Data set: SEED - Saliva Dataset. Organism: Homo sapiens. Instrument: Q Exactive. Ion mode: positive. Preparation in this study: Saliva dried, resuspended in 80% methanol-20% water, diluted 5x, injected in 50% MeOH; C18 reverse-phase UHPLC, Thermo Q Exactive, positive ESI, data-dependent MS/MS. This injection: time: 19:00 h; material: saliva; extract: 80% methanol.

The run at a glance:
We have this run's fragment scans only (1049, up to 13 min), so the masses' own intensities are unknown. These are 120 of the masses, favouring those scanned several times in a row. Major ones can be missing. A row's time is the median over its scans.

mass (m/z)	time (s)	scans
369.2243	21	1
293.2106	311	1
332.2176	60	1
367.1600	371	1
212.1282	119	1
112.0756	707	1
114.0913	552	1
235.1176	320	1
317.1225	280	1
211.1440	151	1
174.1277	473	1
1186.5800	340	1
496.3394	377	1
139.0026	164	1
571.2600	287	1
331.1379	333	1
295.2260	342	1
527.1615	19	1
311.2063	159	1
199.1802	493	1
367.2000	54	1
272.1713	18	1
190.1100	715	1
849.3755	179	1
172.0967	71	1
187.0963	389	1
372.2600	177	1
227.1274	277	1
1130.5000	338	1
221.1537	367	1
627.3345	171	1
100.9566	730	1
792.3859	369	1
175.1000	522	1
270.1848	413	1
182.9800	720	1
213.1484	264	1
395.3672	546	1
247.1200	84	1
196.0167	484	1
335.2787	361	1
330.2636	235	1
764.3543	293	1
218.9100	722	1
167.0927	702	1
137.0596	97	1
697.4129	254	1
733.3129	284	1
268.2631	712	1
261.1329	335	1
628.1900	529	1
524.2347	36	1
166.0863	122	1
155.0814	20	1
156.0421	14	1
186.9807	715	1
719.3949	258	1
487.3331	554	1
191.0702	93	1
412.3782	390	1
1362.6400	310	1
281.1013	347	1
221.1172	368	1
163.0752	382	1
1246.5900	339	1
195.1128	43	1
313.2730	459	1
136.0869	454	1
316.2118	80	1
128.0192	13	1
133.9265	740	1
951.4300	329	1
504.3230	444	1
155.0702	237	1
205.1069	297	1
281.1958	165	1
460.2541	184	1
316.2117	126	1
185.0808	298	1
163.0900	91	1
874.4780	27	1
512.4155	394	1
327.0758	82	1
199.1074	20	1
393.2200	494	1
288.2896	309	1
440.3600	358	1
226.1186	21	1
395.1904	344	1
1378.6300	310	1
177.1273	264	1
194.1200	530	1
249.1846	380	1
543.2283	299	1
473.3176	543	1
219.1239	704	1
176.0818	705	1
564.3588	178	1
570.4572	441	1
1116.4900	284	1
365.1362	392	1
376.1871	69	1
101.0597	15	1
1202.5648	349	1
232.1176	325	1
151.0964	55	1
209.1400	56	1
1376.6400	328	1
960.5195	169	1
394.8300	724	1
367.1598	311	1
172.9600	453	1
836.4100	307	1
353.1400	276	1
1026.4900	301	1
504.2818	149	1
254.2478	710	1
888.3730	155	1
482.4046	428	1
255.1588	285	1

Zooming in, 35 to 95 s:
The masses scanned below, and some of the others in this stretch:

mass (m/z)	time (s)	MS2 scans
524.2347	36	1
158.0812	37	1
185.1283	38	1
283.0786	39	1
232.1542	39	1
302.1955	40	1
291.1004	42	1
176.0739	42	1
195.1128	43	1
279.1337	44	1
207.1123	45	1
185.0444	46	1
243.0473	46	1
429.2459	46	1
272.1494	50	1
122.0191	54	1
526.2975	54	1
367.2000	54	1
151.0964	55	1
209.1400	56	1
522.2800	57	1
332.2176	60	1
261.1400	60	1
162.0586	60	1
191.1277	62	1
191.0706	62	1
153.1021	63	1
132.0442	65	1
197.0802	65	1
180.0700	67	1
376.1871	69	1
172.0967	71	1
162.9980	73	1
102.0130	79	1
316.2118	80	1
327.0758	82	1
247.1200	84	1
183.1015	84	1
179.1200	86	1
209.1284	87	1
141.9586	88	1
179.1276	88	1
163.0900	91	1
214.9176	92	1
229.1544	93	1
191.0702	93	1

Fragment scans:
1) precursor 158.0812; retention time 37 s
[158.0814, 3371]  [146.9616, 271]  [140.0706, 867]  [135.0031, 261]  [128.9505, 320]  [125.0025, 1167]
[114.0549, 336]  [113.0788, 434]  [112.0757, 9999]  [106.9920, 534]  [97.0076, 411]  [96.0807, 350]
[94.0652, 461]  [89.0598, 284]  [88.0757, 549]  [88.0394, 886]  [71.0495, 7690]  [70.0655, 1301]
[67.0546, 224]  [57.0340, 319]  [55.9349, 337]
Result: Ion C7H12NO3+, likely [M+H]+ of C7H11NO3; structure open. Confidence 0.81.
Fragment ions:
- 70.0655 C4H8N+
- 71.0495 C4H7O+
- 88.0394 C3H6NO2+
- 88.0757 C4H10NO+
- 94.0652 C6H8N+
- 112.0757 C6H10NO+
- 140.0706 C7H10NO2+
- 158.0814 precursor

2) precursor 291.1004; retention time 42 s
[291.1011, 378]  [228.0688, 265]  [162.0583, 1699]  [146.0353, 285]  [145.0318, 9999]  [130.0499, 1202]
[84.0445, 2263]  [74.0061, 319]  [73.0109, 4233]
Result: [M+H]+ of C11H18N2O5S; best candidate, uncertain: CC=CSCC(NC(=O)CCC(N)C(=O)O)C(=O)O. Confidence 0.64. Class: Carboxylic acids and derivatives.
Fragment ions:
- 73.0109 C3H5S+
- 84.0445 C4H6NO+
- 130.0499 C5H8NO3+
- 145.0318 C6H9O2S+
- 162.0583 C6H12NO2S+
- 291.1011 precursor
Structure candidates for C11H18N2O5S [M+H]+, most likely first:
- CC=CSCC(NC(=O)CCC(N)C(=O)O)C(=O)O 64%
- not listed 36%

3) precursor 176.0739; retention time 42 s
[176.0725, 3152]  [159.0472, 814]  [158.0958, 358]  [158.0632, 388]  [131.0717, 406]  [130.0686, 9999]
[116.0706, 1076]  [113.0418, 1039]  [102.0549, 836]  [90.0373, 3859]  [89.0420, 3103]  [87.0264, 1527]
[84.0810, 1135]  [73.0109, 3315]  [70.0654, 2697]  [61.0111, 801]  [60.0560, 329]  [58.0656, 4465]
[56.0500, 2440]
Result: Ion C7H14NO2S+, likely [M+H]+ of C7H13NO2S; structure open. Confidence 0.77. Class: Carboxylic acids and derivatives.
Fragment ions:
- 56.0500 C3H6N+
- 58.0656 C3H8N+
- 61.0111 C2H5S+
- 70.0654 C4H8N+
- 73.0109 C3H5S+
- 84.0810 C5H10N+
- 87.0264 C4H7S+
- 89.0420 C4H9S+
- 90.0373 C3H8NS+
- 102.0549 C4H8NO2+
- 113.0418 C6H9S+
- 116.0706 C5H10NO2+
- 130.0686 C6H12NS+
- 159.0472 C7H11O2S+
- 176.0725 precursor
Structure candidates for C7H13NO2S [M+H]+, most likely first:
- 2,2-dimethyl-1,3-thiazinane-4-carboxylic acid, CC1(C)NC(C(=O)O)CCS1 46%
- 2-ethyl-1,3-thiazinane-4-carboxylic acid, CCC1NC(C(=O)O)CCS1 11%
- not listed 43%

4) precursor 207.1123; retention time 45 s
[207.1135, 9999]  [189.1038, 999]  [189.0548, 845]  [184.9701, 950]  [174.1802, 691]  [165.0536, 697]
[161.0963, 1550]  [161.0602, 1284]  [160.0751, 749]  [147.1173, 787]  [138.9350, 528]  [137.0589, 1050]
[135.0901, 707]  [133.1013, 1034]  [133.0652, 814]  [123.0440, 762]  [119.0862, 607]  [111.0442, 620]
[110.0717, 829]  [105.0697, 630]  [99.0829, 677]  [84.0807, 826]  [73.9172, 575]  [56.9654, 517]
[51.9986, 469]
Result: Best ion formula, uncertain: C11H15N2O2+.

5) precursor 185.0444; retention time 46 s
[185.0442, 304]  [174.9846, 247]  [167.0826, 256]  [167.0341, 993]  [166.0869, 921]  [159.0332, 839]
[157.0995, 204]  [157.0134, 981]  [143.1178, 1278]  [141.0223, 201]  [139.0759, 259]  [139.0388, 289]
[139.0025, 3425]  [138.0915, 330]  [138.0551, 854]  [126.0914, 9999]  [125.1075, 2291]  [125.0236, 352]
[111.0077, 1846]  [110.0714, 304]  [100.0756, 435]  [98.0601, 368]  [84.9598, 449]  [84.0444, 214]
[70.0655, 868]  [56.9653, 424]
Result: Best ion formula, uncertain: C8H9O5+. This spectrum alone may not be enough to confirm it. Some main peaks are unassigned, so the spectrum may be mixed.

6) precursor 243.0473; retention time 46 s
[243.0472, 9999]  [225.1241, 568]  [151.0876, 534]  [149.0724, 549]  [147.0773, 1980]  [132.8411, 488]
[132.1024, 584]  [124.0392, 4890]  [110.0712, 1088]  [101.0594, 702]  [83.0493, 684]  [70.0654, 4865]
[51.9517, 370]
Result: Small ions: 124.0392 C6H6NO2+, 101.0594 C5H9O2+, 83.0493 C5H7O+. Formula: undetermined. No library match.

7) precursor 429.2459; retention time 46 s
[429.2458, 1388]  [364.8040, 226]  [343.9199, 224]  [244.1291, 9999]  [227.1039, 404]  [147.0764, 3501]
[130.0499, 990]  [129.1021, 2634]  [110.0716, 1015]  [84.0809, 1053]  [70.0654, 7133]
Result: Ion C18H33N6O6+, likely [M+H]+ of C18H32N6O6; structure open. Confidence 1.00. Class: Polypeptides.
Fragment ions:
- 70.0654 C4H8N+
- 84.0809 C5H10N+
- 110.0716 C5H8N3+
- 129.1021 C6H13N2O+
- 130.0499 C5H8NO3+
- 147.0764 C5H11N2O3+
- 227.1039 C11H11N6+
- 244.1291 C10H18N3O4+
- 429.2458 precursor
Structure candidates for C18H32N6O6 [M+H]+, most likely first:
- NCCCCC(NC(=O)CN)C(=O)N1CCCC1C(=O)NC(CCC(N)=O)C(=O)O (in silico) 20%
- not listed 80%

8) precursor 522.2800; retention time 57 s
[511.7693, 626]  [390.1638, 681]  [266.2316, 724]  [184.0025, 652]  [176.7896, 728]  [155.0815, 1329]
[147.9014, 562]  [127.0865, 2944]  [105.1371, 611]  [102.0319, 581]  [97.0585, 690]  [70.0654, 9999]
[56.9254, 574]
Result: Small ions: 155.0815 C7H11N2O2+, 127.0865 C6H11N2O+, 70.0654 C4H8N+. Commonly read as 70.0654 (proline immonium), though other structures fit. Formula: undetermined. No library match.

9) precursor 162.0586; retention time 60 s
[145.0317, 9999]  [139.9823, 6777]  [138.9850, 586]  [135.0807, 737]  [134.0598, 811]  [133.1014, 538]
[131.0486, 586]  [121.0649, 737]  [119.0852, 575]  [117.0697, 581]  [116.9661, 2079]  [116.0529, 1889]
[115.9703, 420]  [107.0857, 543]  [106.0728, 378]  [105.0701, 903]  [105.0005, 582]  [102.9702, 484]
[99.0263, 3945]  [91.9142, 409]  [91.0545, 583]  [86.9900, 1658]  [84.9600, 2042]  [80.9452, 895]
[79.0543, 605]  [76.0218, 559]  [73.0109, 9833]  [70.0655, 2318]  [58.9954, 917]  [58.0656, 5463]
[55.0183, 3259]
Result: Ion C6H12NO2S+, likely [M+H]+ of C6H11NO2S; structure open. Confidence 0.86. Class: Carboxylic acids and derivatives.
Fragment ions:
- 55.0183 C3H3O+
- 58.0656 C3H8N+
- 58.9954 C2H3S+
- 70.0655 C4H8N+
- 73.0109 C3H5S+
- 76.0218 C2H6NS+
- 79.0543 C6H7+
- 86.9900 C3H3OS+
- 99.0263 C5H7S+
- 105.0005 C3H5O2S+
- 116.0529 C5H10NS+
- 145.0317 C6H9O2S+

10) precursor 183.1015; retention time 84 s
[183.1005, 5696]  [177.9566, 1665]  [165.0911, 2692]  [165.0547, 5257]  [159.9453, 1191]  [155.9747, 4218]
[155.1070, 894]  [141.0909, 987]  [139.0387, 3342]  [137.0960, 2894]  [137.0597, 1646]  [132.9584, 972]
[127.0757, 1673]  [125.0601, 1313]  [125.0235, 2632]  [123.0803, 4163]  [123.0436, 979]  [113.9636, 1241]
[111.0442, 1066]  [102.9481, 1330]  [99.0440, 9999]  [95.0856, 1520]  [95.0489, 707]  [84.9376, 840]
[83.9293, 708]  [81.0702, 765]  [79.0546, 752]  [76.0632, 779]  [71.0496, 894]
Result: Ion C10H15O3+, likely [M+H]+ of C10H14O3; structure open. Confidence 0.81.
Fragment ions:
- 71.0496 C4H7O+
- 79.0546 C6H7+
- 81.0702 C6H9+
- 95.0489 C6H7O+
- 95.0856 C7H11+
- 99.0440 C5H7O2+
- 111.0442 C6H7O2+
- 123.0436 C7H7O2+
- 123.0803 C8H11O+
- 125.0235 C6H5O3+
- 125.0601 C7H9O2+
- 127.0757 C7H11O2+
- 137.0597 C8H9O2+
- 137.0960 C9H13O+
- 139.0387 C7H7O3+
- 141.0909 C8H13O2+
- 155.1070 C9H15O2+
- 165.0911 C10H13O2+
- 183.1005 precursor

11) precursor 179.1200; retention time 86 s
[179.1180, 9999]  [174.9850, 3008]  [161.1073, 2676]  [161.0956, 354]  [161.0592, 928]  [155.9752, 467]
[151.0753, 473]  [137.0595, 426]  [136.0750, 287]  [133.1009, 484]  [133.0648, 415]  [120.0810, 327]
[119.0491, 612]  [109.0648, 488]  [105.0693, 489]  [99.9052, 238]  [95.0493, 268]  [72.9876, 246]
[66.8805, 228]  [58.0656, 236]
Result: Small ions: 120.0810 C8H10N+, 95.0493 C6H7O+, 58.0656 C3H8N+. Formula: undetermined. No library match.

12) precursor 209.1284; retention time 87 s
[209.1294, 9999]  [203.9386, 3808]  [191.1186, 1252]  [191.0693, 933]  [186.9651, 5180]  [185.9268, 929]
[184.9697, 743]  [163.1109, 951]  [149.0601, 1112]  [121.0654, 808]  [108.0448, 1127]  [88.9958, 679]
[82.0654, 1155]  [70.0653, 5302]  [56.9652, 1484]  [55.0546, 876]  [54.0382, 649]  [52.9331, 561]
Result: Best ion formula, uncertain: C11H17N2O2+.

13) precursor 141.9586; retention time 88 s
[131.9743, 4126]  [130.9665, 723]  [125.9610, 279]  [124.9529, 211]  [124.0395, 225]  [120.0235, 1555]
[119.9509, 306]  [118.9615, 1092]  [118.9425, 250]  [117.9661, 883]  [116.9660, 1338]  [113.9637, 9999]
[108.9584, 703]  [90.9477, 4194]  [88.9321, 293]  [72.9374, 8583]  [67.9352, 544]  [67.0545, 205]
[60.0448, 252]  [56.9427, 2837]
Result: Likely inorganic or metal-containing ion. Confidence 0.80.

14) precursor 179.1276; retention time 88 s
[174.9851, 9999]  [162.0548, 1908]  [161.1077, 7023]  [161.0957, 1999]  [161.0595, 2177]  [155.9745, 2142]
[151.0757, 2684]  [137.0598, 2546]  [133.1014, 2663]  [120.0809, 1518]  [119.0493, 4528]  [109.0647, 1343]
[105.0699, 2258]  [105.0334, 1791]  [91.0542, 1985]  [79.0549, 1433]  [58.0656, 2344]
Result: Small ions: 120.0809 C8H10N+, 58.0656 C3H8N+. Commonly read as 120.0809 (phenylalanine immonium), though other structures fit. Formula: undetermined. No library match.

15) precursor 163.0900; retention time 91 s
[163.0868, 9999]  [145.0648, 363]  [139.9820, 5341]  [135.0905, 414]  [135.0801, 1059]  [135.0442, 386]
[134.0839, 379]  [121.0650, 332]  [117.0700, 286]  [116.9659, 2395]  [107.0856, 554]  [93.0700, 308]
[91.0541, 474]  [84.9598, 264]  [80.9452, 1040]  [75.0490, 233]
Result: Formula: undetermined. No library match.

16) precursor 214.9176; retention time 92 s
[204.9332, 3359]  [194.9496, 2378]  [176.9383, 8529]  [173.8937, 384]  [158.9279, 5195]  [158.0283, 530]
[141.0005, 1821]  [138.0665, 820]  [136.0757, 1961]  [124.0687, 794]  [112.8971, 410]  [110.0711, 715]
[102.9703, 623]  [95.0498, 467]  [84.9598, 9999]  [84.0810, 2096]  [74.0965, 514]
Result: Likely inorganic or metal-containing ion. Confidence 0.80.

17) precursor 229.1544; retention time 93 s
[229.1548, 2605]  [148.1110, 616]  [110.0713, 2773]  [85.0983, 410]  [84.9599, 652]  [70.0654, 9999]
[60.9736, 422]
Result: Ion C11H21N2O3+, likely [M+H]+ of C11H20N2O3; structure open. Confidence 0.91. Class: Carboxylic acids and derivatives. A better scan would help confirm this.
Fragment ions:
- 70.0654 C4H8N+
- 229.1548 precursor

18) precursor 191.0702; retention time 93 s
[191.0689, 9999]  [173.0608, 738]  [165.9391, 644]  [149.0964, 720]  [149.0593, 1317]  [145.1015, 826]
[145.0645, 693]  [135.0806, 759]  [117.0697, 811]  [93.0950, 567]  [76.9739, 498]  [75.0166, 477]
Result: Composition C11H11O3+; not identified further.

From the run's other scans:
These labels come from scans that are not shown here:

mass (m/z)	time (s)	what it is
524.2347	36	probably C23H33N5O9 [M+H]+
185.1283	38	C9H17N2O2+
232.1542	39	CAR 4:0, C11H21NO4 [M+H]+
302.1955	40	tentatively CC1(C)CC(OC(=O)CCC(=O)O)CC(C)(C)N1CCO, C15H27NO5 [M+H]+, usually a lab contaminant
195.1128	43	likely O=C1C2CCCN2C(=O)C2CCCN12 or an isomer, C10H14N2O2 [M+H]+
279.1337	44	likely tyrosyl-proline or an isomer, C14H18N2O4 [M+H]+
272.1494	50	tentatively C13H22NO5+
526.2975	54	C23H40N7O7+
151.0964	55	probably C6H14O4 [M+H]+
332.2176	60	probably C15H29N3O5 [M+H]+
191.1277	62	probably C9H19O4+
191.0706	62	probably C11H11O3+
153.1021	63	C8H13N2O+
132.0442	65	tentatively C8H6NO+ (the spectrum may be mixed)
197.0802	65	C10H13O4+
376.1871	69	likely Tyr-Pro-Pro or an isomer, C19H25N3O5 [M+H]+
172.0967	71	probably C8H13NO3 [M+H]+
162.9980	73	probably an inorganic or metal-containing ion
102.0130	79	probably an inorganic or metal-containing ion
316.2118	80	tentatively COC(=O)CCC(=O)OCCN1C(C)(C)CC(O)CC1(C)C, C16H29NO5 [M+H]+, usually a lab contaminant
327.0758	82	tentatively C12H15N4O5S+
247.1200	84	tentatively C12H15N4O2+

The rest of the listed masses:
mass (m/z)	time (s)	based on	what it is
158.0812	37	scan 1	probably C7H11NO3 [M+H]+
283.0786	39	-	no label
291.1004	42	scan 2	tentatively CC=CSCC(NC(=O)CCC(N)C(=O)O)C(=O)O, C11H18N2O5S [M+H]+
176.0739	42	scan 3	probably C7H13NO2S [M+H]+
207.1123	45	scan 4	tentatively C11H15N2O2+
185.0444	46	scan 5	tentatively C8H9O5+ (the spectrum may be mixed)
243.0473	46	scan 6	no label
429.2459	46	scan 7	probably C18H32N6O6 [M+H]+
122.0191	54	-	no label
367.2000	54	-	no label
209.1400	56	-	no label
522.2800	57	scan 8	no label
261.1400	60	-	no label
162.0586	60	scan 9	probably C6H11NO2S [M+H]+
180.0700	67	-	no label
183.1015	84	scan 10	probably C10H14O3 [M+H]+
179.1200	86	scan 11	no label
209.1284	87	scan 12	tentatively C11H17N2O2+
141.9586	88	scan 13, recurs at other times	probably an inorganic or metal-containing ion (perhaps background, or a peak's tail)
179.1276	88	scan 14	no label
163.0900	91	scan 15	no label
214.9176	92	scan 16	probably an inorganic or metal-containing ion
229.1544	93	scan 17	probably C11H20N2O3 [M+H]+
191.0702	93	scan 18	probably C11H11O3+